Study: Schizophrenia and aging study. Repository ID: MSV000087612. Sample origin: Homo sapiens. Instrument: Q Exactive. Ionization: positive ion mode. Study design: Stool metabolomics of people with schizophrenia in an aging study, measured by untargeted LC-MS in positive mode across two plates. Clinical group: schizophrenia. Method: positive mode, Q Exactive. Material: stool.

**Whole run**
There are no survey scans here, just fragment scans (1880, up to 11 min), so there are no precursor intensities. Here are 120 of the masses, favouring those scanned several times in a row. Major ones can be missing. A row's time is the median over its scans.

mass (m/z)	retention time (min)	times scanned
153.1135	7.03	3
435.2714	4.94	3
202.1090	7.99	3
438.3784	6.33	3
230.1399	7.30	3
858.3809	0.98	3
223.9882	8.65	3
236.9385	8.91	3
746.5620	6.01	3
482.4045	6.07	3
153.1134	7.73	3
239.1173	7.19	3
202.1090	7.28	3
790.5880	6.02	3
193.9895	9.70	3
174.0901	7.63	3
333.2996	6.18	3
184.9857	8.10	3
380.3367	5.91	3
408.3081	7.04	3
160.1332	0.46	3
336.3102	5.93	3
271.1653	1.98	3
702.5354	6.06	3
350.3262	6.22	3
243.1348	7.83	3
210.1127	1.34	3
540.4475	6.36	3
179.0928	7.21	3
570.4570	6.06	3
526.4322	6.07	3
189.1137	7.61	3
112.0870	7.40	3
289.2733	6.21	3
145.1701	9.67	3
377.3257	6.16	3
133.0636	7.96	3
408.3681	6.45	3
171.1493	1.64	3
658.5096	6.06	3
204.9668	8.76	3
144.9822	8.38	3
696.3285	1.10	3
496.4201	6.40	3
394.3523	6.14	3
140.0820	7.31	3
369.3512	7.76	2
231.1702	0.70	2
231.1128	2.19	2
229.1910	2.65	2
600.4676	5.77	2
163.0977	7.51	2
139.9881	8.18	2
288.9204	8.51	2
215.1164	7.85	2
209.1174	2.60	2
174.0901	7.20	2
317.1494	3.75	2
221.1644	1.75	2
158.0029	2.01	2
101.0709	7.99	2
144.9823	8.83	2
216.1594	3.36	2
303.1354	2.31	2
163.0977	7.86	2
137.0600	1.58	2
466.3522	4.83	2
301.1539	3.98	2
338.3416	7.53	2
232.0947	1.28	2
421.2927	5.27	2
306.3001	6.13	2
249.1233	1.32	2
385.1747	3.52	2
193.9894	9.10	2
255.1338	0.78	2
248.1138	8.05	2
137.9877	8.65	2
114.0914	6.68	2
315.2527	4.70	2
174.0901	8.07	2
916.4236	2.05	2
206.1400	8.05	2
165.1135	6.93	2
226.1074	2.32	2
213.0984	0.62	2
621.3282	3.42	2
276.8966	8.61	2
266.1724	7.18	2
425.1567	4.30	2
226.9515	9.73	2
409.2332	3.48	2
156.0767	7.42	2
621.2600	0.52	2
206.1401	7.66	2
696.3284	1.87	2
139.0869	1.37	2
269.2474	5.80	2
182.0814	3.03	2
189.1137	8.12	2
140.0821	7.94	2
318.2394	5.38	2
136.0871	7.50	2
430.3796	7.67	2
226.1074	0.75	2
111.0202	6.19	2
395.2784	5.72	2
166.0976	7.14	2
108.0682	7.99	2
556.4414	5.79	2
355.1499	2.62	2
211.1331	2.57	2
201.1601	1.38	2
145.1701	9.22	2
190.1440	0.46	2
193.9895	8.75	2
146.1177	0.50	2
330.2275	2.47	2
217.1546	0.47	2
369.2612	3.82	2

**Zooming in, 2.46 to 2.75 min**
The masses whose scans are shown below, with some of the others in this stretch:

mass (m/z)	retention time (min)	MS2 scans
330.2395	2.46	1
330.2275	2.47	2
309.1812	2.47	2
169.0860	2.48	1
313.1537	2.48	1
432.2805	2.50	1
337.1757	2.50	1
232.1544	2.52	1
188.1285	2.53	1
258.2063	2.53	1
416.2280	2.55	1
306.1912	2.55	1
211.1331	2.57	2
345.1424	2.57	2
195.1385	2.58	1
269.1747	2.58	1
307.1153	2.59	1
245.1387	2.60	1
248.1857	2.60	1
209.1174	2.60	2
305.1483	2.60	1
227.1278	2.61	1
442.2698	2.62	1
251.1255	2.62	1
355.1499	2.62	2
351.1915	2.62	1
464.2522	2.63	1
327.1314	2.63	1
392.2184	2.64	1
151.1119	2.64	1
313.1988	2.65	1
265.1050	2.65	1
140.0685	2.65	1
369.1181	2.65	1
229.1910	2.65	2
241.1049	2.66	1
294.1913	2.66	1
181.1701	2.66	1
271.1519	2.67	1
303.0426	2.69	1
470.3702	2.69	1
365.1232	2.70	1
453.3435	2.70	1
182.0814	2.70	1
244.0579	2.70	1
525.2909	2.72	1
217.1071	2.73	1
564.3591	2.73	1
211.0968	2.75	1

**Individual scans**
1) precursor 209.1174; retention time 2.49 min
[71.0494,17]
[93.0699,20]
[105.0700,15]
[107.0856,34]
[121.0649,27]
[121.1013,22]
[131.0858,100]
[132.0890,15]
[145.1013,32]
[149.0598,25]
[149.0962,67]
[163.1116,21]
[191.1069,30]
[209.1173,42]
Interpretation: Ion formula C12H17O3+; adduct and structure open. Confidence 1.00.
Assigned peaks: 71.0494 C4H7O+ | 93.0699 C7H9+ | 105.0700 C8H9+ | 107.0856 C8H11+ | 121.0649 C8H9O+ (loss of C4H8O2) | 121.1013 C9H13+ (loss of C3H4O3) | 131.0858 C10H11+ (loss of C2H6O3) | 145.1013 C11H13+ (loss of CH2O2 + H2O) | 149.0598 C9H9O2+ (loss of C3H8O) | 149.0962 C10H13O+ (loss of C2H4O2) | 163.1116 C11H15O+ (loss of CH2O2) | 191.1069 C12H15O2+ (loss of H2O) | 209.1173 precursor

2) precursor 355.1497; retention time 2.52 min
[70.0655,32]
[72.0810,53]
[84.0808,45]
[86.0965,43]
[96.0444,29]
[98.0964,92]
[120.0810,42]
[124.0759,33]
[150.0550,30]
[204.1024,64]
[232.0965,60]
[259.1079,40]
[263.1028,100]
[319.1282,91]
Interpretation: C16H23N2O7+; most likely C16H22N2O7 as [M+H]+. No structure assigned. Confidence 0.73.
Assigned peaks: 70.0655 C4H8N+ | 72.0810 C4H10N+ | 84.0808 C5H10N+ | 86.0965 C5H12N+ | 96.0444 C5H6NO+ | 98.0964 C6H12N+ | 120.0810 C8H10N+ | 124.0759 C7H10NO+ | 150.0550 C8H8NO2+ | 204.1024 C12H14NO2+ | 232.0965 C13H14NO3+ | 259.1079 C14H15N2O3+ | 263.1028 C13H15N2O4+ (loss of C3H8O3) | 319.1282 C16H19N2O5+ (loss of 2 H2O)

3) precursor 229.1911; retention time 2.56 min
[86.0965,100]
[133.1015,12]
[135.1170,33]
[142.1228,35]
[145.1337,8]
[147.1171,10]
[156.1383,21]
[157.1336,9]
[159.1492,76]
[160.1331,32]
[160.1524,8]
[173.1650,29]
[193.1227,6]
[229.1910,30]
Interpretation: C12H25N2O2+; most likely C12H24N2O2 as [M+H]+. No structure assigned. Confidence 0.95. Class: Carboxylic acids and derivatives.
Assigned peaks: 86.0965 C5H12N+ | 133.1015 C10H13+ | 135.1170 C10H15+ | 142.1228 C8H16NO+ (loss of C4H9NO) | 145.1337 C7H17N2O+ (loss of C5H8O) | 147.1171 C11H15+ | 156.1383 C9H18NO+ (loss of C3H7NO) | 157.1336 C8H17N2O+ (loss of C4H8O) | 159.1492 C8H19N2O+ (loss of C4H6O) | 160.1331 C8H18NO2+ (loss of C4H7N) | 173.1650 C9H21N2O+ (loss of C3H4O) | 229.1910 precursor

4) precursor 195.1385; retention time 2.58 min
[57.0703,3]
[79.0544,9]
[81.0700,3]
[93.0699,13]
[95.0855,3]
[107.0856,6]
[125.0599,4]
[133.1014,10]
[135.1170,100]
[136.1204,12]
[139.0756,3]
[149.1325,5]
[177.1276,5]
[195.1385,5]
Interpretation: Ion formula C12H19O2+; adduct and structure open. Confidence 1.00.
Assigned peaks: 79.0544 C6H7+ | 93.0699 C7H9+ | 107.0856 C8H11+ (loss of C4H8O2) | 125.0599 C7H9O2+ (loss of C5H10) | 133.1014 C10H13+ (loss of C2H6O2) | 135.1170 C10H15+ (loss of C2H4O2) | 149.1325 C11H17+ (loss of CH2O2) | 177.1276 C12H17O+ (loss of H2O) | 195.1385 precursor

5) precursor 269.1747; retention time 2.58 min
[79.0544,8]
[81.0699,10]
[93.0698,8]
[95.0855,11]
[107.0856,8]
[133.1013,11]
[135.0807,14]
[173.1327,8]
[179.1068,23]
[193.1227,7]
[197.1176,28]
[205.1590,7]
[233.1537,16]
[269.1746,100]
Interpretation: Formula C15H24O4 ([M+H]+), rings plus double bonds: 4. No structure assigned.
Assigned peaks: 79.0544 C6H7+ | 81.0699 C6H9+ | 93.0698 C7H9+ | 95.0855 C7H11+ | 107.0856 C8H11+ | 133.1013 C10H13+ | 135.0807 C9H11O+ | 173.1327 C13H17+ | 179.1068 C11H15O2+ (loss of C4H10O2) | 193.1227 C12H17O2+ (loss of C3H8O2) | 197.1176 C11H17O3+ (loss of C4H8O) | 205.1590 C14H21O+ (loss of CH2O2 + H2O) | 233.1537 C15H21O2+ (loss of 2 H2O) | 269.1746 precursor

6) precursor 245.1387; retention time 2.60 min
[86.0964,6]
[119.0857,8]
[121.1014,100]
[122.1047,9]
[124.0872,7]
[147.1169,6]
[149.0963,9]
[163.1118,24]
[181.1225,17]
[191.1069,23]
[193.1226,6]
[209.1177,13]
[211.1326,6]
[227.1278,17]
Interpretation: C12H21O5+; most likely C12H20O5 as [M+H]+. No structure assigned. Confidence 0.97.
Assigned peaks: 119.0857 C9H11+ | 121.1014 C9H13+ | 147.1169 C11H15+ | 149.0963 C10H13O+ | 163.1118 C11H15O+ | 181.1225 C11H17O2+ (loss of CH2O2 + H2O) | 191.1069 C12H15O2+ (loss of 3 H2O) | 209.1177 C12H17O3+ (loss of 2 H2O) | 227.1278 C12H19O4+ (loss of H2O)

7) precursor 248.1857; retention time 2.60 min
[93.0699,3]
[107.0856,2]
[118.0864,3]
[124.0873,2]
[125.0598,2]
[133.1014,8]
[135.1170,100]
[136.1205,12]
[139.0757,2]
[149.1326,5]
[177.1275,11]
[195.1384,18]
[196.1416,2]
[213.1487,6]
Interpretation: C12H26NO4+; most likely C12H22O4 as [M+NH4]+. No structure assigned. Confidence 0.99.
Assigned peaks: 133.1014 C10H13+ | 135.1170 C10H15+ | 149.1326 C11H17+ | 177.1275 C12H17O+ | 195.1384 C12H19O2+ (loss of 2 H2O + NH3) | 213.1487 C12H21O3+ (loss of H2O + NH3)

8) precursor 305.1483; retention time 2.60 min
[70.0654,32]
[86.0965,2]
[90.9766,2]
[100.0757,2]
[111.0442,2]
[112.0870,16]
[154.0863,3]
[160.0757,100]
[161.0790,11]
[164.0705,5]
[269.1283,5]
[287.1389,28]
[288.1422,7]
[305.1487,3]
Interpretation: C16H21N2O4+; most likely C16H20N2O4 as [M+H]+. No structure assigned. Confidence 0.96. Class: Indoles and derivatives.
Assigned peaks: 70.0654 C4H8N+ | 160.0757 C10H10NO+ | 164.0705 C9H10NO2+ | 269.1283 C16H17N2O2+ (loss of 2 H2O) | 287.1389 C16H19N2O3+ (loss of H2O) | 305.1487 precursor
Chance of each structure for C16H20N2O4 [M+H]+: O=C(O)CCCCC(=O)NCCc1c[nH]c2ccc(O)cc12 (in silico): 0.22 | not listed: 0.78

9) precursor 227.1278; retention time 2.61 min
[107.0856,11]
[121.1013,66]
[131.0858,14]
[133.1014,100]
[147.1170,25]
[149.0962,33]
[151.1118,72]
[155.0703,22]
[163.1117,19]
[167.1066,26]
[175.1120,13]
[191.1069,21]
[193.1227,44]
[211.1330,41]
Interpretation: Elutes with scan 6, and the two masses fit one molecule, C12H20O5, as [M+H]+ there and [M+H-H2O]+ here. The ion is then C12H19O4+.
Assigned peaks: 107.0856 C8H11+ | 121.1013 C9H13+ | 131.0858 C10H11+ | 133.1014 C10H13+ (loss of C2H6O4) | 147.1170 C11H15+ (loss of CH4O4) | 149.0962 C10H13O+ (loss of C2H6O3) | 151.1118 C10H15O+ (loss of C2H4O3) | 163.1117 C11H15O+ (loss of CH2O2 + H2O) | 167.1066 C10H15O2+ (loss of C2H4O2) | 191.1069 C12H15O2+ (loss of 2 H2O)

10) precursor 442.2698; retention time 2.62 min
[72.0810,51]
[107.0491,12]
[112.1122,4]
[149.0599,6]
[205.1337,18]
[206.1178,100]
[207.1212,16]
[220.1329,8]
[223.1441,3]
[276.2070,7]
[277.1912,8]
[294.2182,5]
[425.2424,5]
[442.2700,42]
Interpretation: C25H36N3O4+; most likely C25H35N3O4 as [M+H]+. No structure assigned. Confidence 0.96. Class: Phenols.
Assigned peaks: 72.0810 C4H10N+ | 107.0491 C7H7O+ | 112.1122 C7H14N+ | 149.0599 C9H9O2+ | 205.1337 C12H17N2O+ | 206.1178 C12H16NO2+ | 220.1329 C13H18NO2+ | 276.2070 C16H26N3O+ | 277.1912 C16H25N2O2+ | 294.2182 C16H28N3O2+ | 425.2424 C25H33N2O4+ (loss of NH3) | 442.2700 precursor
Chance of each structure for C25H35N3O4 [M+H]+: NCCCCN(CCCNC(=O)CCc1ccc(O)cc1)C(=O)CCc1ccc(O)cc1 (in silico): 0.17 | O=C(CCc1ccc(O)cc1)NCCCCNCCCNC(=O)CCc1ccc(O)cc1 (in silico): 0.03 | not listed: 0.80

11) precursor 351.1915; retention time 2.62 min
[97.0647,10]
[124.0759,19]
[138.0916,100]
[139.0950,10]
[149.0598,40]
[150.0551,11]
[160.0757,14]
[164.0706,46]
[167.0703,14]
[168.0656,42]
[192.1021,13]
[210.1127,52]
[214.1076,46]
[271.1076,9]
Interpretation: Ion C18H27N2O5+; neutral C18H26N2O5, RDBE 7; structure open.
Assigned peaks: 97.0647 C6H9O+ | 124.0759 C7H10NO+ | 138.0916 C8H12NO+ | 149.0598 C9H9O2+ | 150.0551 C8H8NO2+ | 160.0757 C10H10NO+ | 164.0706 C9H10NO2+ | 167.0703 C9H11O3+ | 168.0656 C8H10NO3+ | 192.1021 C11H14NO2+ | 210.1127 C11H16NO3+ | 214.1076 C10H16NO4+ | 271.1076 C15H15N2O3+

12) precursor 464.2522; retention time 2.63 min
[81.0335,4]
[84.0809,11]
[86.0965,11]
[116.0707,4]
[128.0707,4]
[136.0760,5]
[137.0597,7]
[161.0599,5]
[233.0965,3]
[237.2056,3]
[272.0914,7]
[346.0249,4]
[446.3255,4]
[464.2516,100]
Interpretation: Elutes with scan 10, and together they fit one molecule, C25H35N3O4, as [M+H]+ there and [M+Na]+ here. So this ion is probably C25H35N3NaO4+.
Assigned peaks: 81.0335 C5H5O+ | 84.0809 C5H10N+ | 86.0965 C5H12N+ | 116.0707 C5H10NO2+ | 128.0707 C6H10NO2+ | 136.0760 C8H10NO+ | 137.0597 C8H9O2+ | 161.0599 C10H9O2+ | 233.0965 C17H13O+ | 272.0914 C15H14NO4+ | 464.2516 precursor

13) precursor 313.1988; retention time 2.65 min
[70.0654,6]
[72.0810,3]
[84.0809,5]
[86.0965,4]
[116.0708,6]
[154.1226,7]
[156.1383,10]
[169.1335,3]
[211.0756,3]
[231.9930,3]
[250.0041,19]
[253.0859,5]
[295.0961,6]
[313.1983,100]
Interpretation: Small ions: 169.1335 C9H17N2O+, 156.1383 C9H18NO+, 154.1226 C9H16NO+, 86.0965 C5H12N+, 84.0809 C5H10N+, 72.0810 C4H10N+, 70.0654 C4H8N+. Commonly read as 86.0965 (leucine or isoleucine immonium), 84.0809 (lysine or pipecolate immonium), 70.0654 (proline immonium), though other structures fit. Formula: undetermined. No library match.

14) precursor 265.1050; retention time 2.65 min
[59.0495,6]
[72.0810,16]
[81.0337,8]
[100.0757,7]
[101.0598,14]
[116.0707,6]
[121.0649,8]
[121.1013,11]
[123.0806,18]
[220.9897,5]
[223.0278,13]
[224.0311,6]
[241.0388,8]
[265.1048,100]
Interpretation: Small ions: 123.0806 C8H11O+, 121.1013 C9H13+, 121.0649 C8H9O+, 116.0707 C5H10NO2+, 101.0598 C5H9O2+, 100.0757 C5H10NO+, 81.0337 C5H5O+, 72.0810 C4H10N+, 59.0495 C3H7O+. Formula: undetermined. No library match.

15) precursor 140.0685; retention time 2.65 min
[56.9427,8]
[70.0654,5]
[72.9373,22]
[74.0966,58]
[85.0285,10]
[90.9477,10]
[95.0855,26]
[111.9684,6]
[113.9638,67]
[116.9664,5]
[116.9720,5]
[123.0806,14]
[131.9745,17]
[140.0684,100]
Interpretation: Ion formula probably C5H11NNaO2+. This spectrum alone may not be enough to confirm it. Much of the strong signal is not assigned to this ion.

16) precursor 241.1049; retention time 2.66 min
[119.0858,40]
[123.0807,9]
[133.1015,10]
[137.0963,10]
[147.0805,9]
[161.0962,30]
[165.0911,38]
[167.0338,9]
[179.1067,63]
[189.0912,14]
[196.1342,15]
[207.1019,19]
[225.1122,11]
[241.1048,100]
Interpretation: Formula: undetermined. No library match.

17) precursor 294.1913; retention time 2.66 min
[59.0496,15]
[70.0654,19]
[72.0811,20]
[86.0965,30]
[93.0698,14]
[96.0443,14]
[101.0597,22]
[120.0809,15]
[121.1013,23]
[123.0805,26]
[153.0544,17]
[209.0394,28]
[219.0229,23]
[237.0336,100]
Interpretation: Small ions: 101.0597 C5H9O2+, 93.0698 C7H9+, 86.0965 C5H12N+, 72.0811 C4H10N+, 70.0654 C4H8N+, 59.0496 C3H7O+. Commonly read as 86.0965 (leucine or isoleucine immonium), 70.0654 (proline immonium), though other structures fit. Formula: undetermined. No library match.

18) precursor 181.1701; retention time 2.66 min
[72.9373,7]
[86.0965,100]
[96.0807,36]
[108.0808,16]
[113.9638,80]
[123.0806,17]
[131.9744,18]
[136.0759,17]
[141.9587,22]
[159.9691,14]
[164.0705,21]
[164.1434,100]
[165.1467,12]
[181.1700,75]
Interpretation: C11H21N2+; most likely C11H20N2 as [M+H]+. No structure assigned. Confidence 0.83.
Assigned peaks: 86.0965 C5H12N+ (loss of C6H9N) | 96.0807 C6H10N+ (loss of C5H11N) | 108.0808 C7H10N+ (loss of C4H11N) | 164.1434 C11H18N+ (loss of NH3) | 181.1700 precursor

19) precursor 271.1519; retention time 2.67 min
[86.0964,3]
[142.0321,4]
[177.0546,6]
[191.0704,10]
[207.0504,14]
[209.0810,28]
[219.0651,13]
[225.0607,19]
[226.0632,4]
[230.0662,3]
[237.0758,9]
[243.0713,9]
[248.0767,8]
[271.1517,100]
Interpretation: Small ions: 86.0964 C5H12N+. Formula: undetermined. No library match.

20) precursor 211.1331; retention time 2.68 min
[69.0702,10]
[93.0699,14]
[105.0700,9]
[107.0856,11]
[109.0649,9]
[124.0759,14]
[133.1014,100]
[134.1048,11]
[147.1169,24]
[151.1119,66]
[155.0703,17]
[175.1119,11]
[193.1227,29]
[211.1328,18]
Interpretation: [M+H]+ of Jasmonic acid (C12H18O3); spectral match. CCC=CCC1C(=O)CCC1CC(=O)O No standard was run, so an isomer is possible.
Assigned peaks: 69.0702 C5H9+ (piece *CC=CCC) | 93.0699 C7H9+ | 105.0700 C8H9+ | 107.0856 C8H11+ | 109.0649 C7H9O+ | 133.1014 C10H13+ (loss of C2H6O3) | 147.1169 C11H15+ (loss of CH2O2 + H2O) | 151.1119 C10H15O+ (piece *C1CCC(=O)C1CC=CCC) | 155.0703 C8H11O3+ (piece *CC1C(=O)CCC1CC(=O)O) | 175.1119 C12H15O+ (loss of 2 H2O) | 193.1227 C12H17O2+ (loss of H2O) | 211.1328 precursor

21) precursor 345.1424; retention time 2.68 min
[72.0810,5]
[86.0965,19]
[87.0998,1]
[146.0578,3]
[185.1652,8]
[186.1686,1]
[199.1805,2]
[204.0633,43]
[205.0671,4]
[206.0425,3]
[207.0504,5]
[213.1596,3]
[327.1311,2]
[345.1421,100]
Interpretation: Ion formula probably C16H22N2NaO5+. This ion alone may not settle the call. Confidence 0.64.
Assigned peaks: 72.0810 C4H10N+ | 86.0965 C5H12N+ | 146.0578 C7H9NNaO+ | 204.0633 C9H11NNaO3+ | 206.0425 C8H9NNaO4+ | 207.0504 C8H10NNaO4+• | 327.1311 C16H20N2NaO4+ (loss of H2O) | 345.1421 precursor

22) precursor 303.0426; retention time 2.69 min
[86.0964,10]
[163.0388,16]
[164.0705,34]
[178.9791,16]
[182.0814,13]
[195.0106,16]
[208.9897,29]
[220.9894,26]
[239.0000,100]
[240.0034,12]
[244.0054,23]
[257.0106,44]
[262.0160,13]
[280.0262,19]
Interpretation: Reads as iron adduct ion (FeC13H15N2O3+). A better scan would help confirm this. Confidence 0.78.

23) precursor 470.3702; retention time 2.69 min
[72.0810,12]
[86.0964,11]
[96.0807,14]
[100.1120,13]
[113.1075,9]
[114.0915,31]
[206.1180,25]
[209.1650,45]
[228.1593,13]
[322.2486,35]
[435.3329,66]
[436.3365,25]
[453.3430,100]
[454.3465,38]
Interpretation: [M+NH4]+ of C24H44N4O4; best candidate, uncertain: O=C1CCCCCNC(=O)CCCCCNC(=O)CCCCCNC(=O)CCCCCN1. Confidence 0.59.
Assigned peaks: 72.0810 C4H10N+ | 86.0964 C5H12N+ | 96.0807 C6H10N+ | 100.1120 C6H14N+ | 113.1075 C6H13N2+ | 114.0915 C6H12NO+ | 206.1180 C12H16NO2+ | 209.1650 C12H21N2O+ | 228.1593 C12H22NO3+ | 322.2486 C18H32N3O2+ | 435.3329 C24H43N4O3+ (loss of H2O + NH3) | 453.3430 C24H45N4O4+ (loss of NH3)
Chance of each structure for C24H44N4O4 [M+NH4]+: O=C1CCCCCNC(=O)CCCCCNC(=O)CCCCCNC(=O)CCCCCN1: 0.59 | not listed: 0.41

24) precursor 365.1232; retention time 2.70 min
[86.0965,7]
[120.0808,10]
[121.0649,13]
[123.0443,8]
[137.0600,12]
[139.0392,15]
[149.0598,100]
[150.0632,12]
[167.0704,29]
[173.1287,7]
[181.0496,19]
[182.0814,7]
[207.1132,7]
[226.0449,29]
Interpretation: Ion formula probably C18H21O8+. Confidence 0.70.
Assigned peaks: 121.0649 C8H9O+ | 123.0443 C7H7O2+ | 137.0600 C8H9O2+ | 139.0392 C7H7O3+ | 149.0598 C9H9O2+ | 167.0704 C9H11O3+ | 181.0496 C9H9O4+

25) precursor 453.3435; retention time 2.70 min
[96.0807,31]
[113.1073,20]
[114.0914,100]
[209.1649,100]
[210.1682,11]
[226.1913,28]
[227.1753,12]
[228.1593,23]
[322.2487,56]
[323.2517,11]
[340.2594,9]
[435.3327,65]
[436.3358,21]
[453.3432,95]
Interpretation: Appears at about the same time as scan 23, and the two masses fit one molecule, C24H44N4O4, as [M+NH4]+ there and [M+H]+ here. That would make the ion C24H45N4O4+.
Assigned peaks: 96.0807 C6H10N+ | 113.1073 C6H13N2+ | 114.0914 C6H12NO+ | 209.1649 C12H21N2O+ | 226.1913 C12H24N3O+ | 227.1753 C12H23N2O2+ | 228.1593 C12H22NO3+ | 322.2487 C18H32N3O2+ | 340.2594 C18H34N3O3+ | 435.3327 C24H43N4O3+ (loss of H2O) | 453.3432 precursor

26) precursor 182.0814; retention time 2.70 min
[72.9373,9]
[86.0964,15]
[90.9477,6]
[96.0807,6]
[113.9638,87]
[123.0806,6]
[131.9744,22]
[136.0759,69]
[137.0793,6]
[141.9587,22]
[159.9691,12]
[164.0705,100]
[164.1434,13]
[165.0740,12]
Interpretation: C9H12NO3+; most likely C9H11NO3 as [M+H]+. No structure assigned.

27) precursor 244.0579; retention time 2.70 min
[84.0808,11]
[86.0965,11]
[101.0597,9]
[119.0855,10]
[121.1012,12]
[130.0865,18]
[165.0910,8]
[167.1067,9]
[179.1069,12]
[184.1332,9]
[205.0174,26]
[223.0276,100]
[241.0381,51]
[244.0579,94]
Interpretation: Ion formula C11H11NNaO4+; adduct and structure open. This ion alone may not settle the call. Much of the strong signal is not assigned to this ion.

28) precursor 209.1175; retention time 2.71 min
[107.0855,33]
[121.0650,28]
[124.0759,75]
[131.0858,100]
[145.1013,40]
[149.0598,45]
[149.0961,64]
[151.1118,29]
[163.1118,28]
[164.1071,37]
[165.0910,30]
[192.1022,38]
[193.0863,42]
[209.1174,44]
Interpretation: Elutes with scan 6, and the two masses fit one molecule, C12H20O5, as [M+H]+ there and [M+H-2H2O]+ here. The ion is then C12H17O3+.
Assigned peaks: 107.0855 C8H11+ | 121.0650 C8H9O+ (loss of C4H8O2) | 131.0858 C10H11+ (loss of C2H6O3) | 145.1013 C11H13+ (loss of CH2O2 + H2O) | 149.0598 C9H9O2+ (loss of C3H8O) | 149.0961 C10H13O+ (loss of C2H4O2) | 151.1118 C10H15O+ (loss of C2H2O2) | 163.1118 C11H15O+ (loss of CH2O2) | 165.0910 C10H13O2+ (loss of C2H4O) | 193.0863 C11H13O3+ (loss of CH4) | 209.1174 precursor

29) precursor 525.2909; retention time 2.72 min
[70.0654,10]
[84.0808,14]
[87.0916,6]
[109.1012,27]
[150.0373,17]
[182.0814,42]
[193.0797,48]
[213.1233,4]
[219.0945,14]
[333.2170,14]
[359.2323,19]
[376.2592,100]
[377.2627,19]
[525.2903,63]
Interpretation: Small ions: 109.1012 C8H13+, 87.0916 C4H11N2+, 84.0808 C5H10N+, 70.0654 C4H8N+. Formula: undetermined. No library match.

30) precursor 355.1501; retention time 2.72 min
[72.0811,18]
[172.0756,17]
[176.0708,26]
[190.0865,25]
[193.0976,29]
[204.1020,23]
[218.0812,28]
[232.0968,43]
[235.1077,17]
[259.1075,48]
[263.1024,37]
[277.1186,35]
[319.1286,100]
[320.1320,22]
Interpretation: C16H23N2O7+; most likely C16H22N2O7 as [M+H]+. No structure assigned. Confidence 0.74.
Assigned peaks: 72.0811 C4H10N+ | 172.0756 C11H10NO+ | 176.0708 C10H10NO2+ | 190.0865 C11H12NO2+ | 193.0976 C10H13N2O2+ | 204.1020 C12H14NO2+ | 218.0812 C12H12NO3+ | 232.0968 C13H14NO3+ | 235.1077 C12H15N2O3+ | 259.1075 C14H15N2O3+ | 263.1024 C13H15N2O4+ (loss of C3H8O3) | 277.1186 C14H17N2O4+ (loss of C2H6O3) | 319.1286 C16H19N2O5+ (loss of 2 H2O)

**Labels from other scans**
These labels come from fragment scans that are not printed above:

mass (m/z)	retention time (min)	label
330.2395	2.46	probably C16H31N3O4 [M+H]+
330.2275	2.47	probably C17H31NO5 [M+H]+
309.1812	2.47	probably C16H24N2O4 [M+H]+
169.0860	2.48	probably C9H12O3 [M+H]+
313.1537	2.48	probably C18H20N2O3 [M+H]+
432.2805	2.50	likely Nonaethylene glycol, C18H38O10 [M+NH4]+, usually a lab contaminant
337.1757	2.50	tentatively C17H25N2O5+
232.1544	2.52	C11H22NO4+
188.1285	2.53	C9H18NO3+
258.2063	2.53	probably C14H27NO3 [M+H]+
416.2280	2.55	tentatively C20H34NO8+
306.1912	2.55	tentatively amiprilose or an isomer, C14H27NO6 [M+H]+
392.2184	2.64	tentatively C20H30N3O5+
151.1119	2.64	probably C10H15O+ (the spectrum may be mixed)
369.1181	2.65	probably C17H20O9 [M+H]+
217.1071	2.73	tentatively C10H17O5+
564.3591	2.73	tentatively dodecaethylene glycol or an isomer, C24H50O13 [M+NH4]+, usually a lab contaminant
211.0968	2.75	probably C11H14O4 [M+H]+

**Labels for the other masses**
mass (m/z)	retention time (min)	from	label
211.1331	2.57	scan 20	putatively Jasmonic acid, C12H18O3 [M+H]+
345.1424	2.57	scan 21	tentatively C16H22N2NaO5+
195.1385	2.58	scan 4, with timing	probably [M+H-2H2O]+ of the molecule that gives 248.1857 (C12H22O4)
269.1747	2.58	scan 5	probably C15H24O4 [M+H]+
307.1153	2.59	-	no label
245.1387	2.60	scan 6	probably C12H20O5 [M+H]+
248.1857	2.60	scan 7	probably C12H22O4 [M+NH4]+
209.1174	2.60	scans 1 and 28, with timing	probably [M+H-2H2O]+ of the molecule that gives 245.1387 (C12H20O5)
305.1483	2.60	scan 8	probably C16H20N2O4 [M+H]+
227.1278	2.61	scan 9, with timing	probably [M+H-H2O]+ of the molecule that gives 245.1387 (C12H20O5)
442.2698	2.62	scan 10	probably C25H35N3O4 [M+H]+
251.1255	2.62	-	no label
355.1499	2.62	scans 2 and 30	probably C16H22N2O7 [M+H]+
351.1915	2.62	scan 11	C18H27N2O5+
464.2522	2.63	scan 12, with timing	probably [M+Na]+ of the molecule that gives 442.2698 (C25H35N3O4)
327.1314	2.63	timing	probably [M+Na]+ of the molecule that gives 305.1483 (C16H20N2O4)
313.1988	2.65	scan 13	no label
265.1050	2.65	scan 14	no label
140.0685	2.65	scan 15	tentatively C5H11NNaO2+ (the spectrum may be mixed)
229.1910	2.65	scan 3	probably C12H24N2O2 [M+H]+
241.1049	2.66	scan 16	no label
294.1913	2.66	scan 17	no label
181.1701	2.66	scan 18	probably C11H20N2 [M+H]+
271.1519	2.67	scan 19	no label
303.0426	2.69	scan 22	probably an iron adduct ion
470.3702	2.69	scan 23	tentatively O=C1CCCCCNC(=O)CCCCCNC(=O)CCCCCNC(=O)CCCCCN1, C24H44N4O4 [M+NH4]+, usually a lab contaminant
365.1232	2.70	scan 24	tentatively C18H21O8+
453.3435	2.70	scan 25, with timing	probably [M+H]+ of the molecule that gives 470.3702 (tentatively O=C1CCCCCNC(=O)CCCCCNC(=O)CCCCCNC(=O)CCCCCN1), usually a lab contaminant
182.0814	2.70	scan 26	probably C9H11NO3 [M+H]+
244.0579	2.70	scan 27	probably C11H11NNaO4+ (the spectrum may be mixed)
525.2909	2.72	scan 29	no label

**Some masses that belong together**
- At 2.60 min, 3 masses probably come from one molecule, C12H20O5: 245.1387 [M+H]+, 227.1278 [M+H-H2O]+ and 209.1174 [M+H-2H2O]+.
- At 2.60 min, 2 masses probably come from one molecule, C12H22O4: 248.1857 [M+NH4]+ and 195.1385 [M+H-2H2O]+.
- At 2.60 min, 2 masses probably come from one molecule, C16H20N2O4: 305.1483 [M+H]+ and 327.1314 [M+Na]+.
- At 2.62 min, 2 masses probably come from one molecule, C25H35N3O4: 442.2698 [M+H]+ and 464.2522 [M+Na]+.
- At 2.69 min, 2 masses probably come from one molecule, tentatively O=C1CCCCCNC(=O)CCCCCNC(=O)CCCCCNC(=O)CCCCCN1 (C24H44N4O4), usually a lab contaminant: 470.3702 [M+NH4]+ and 453.3435 [M+H]+.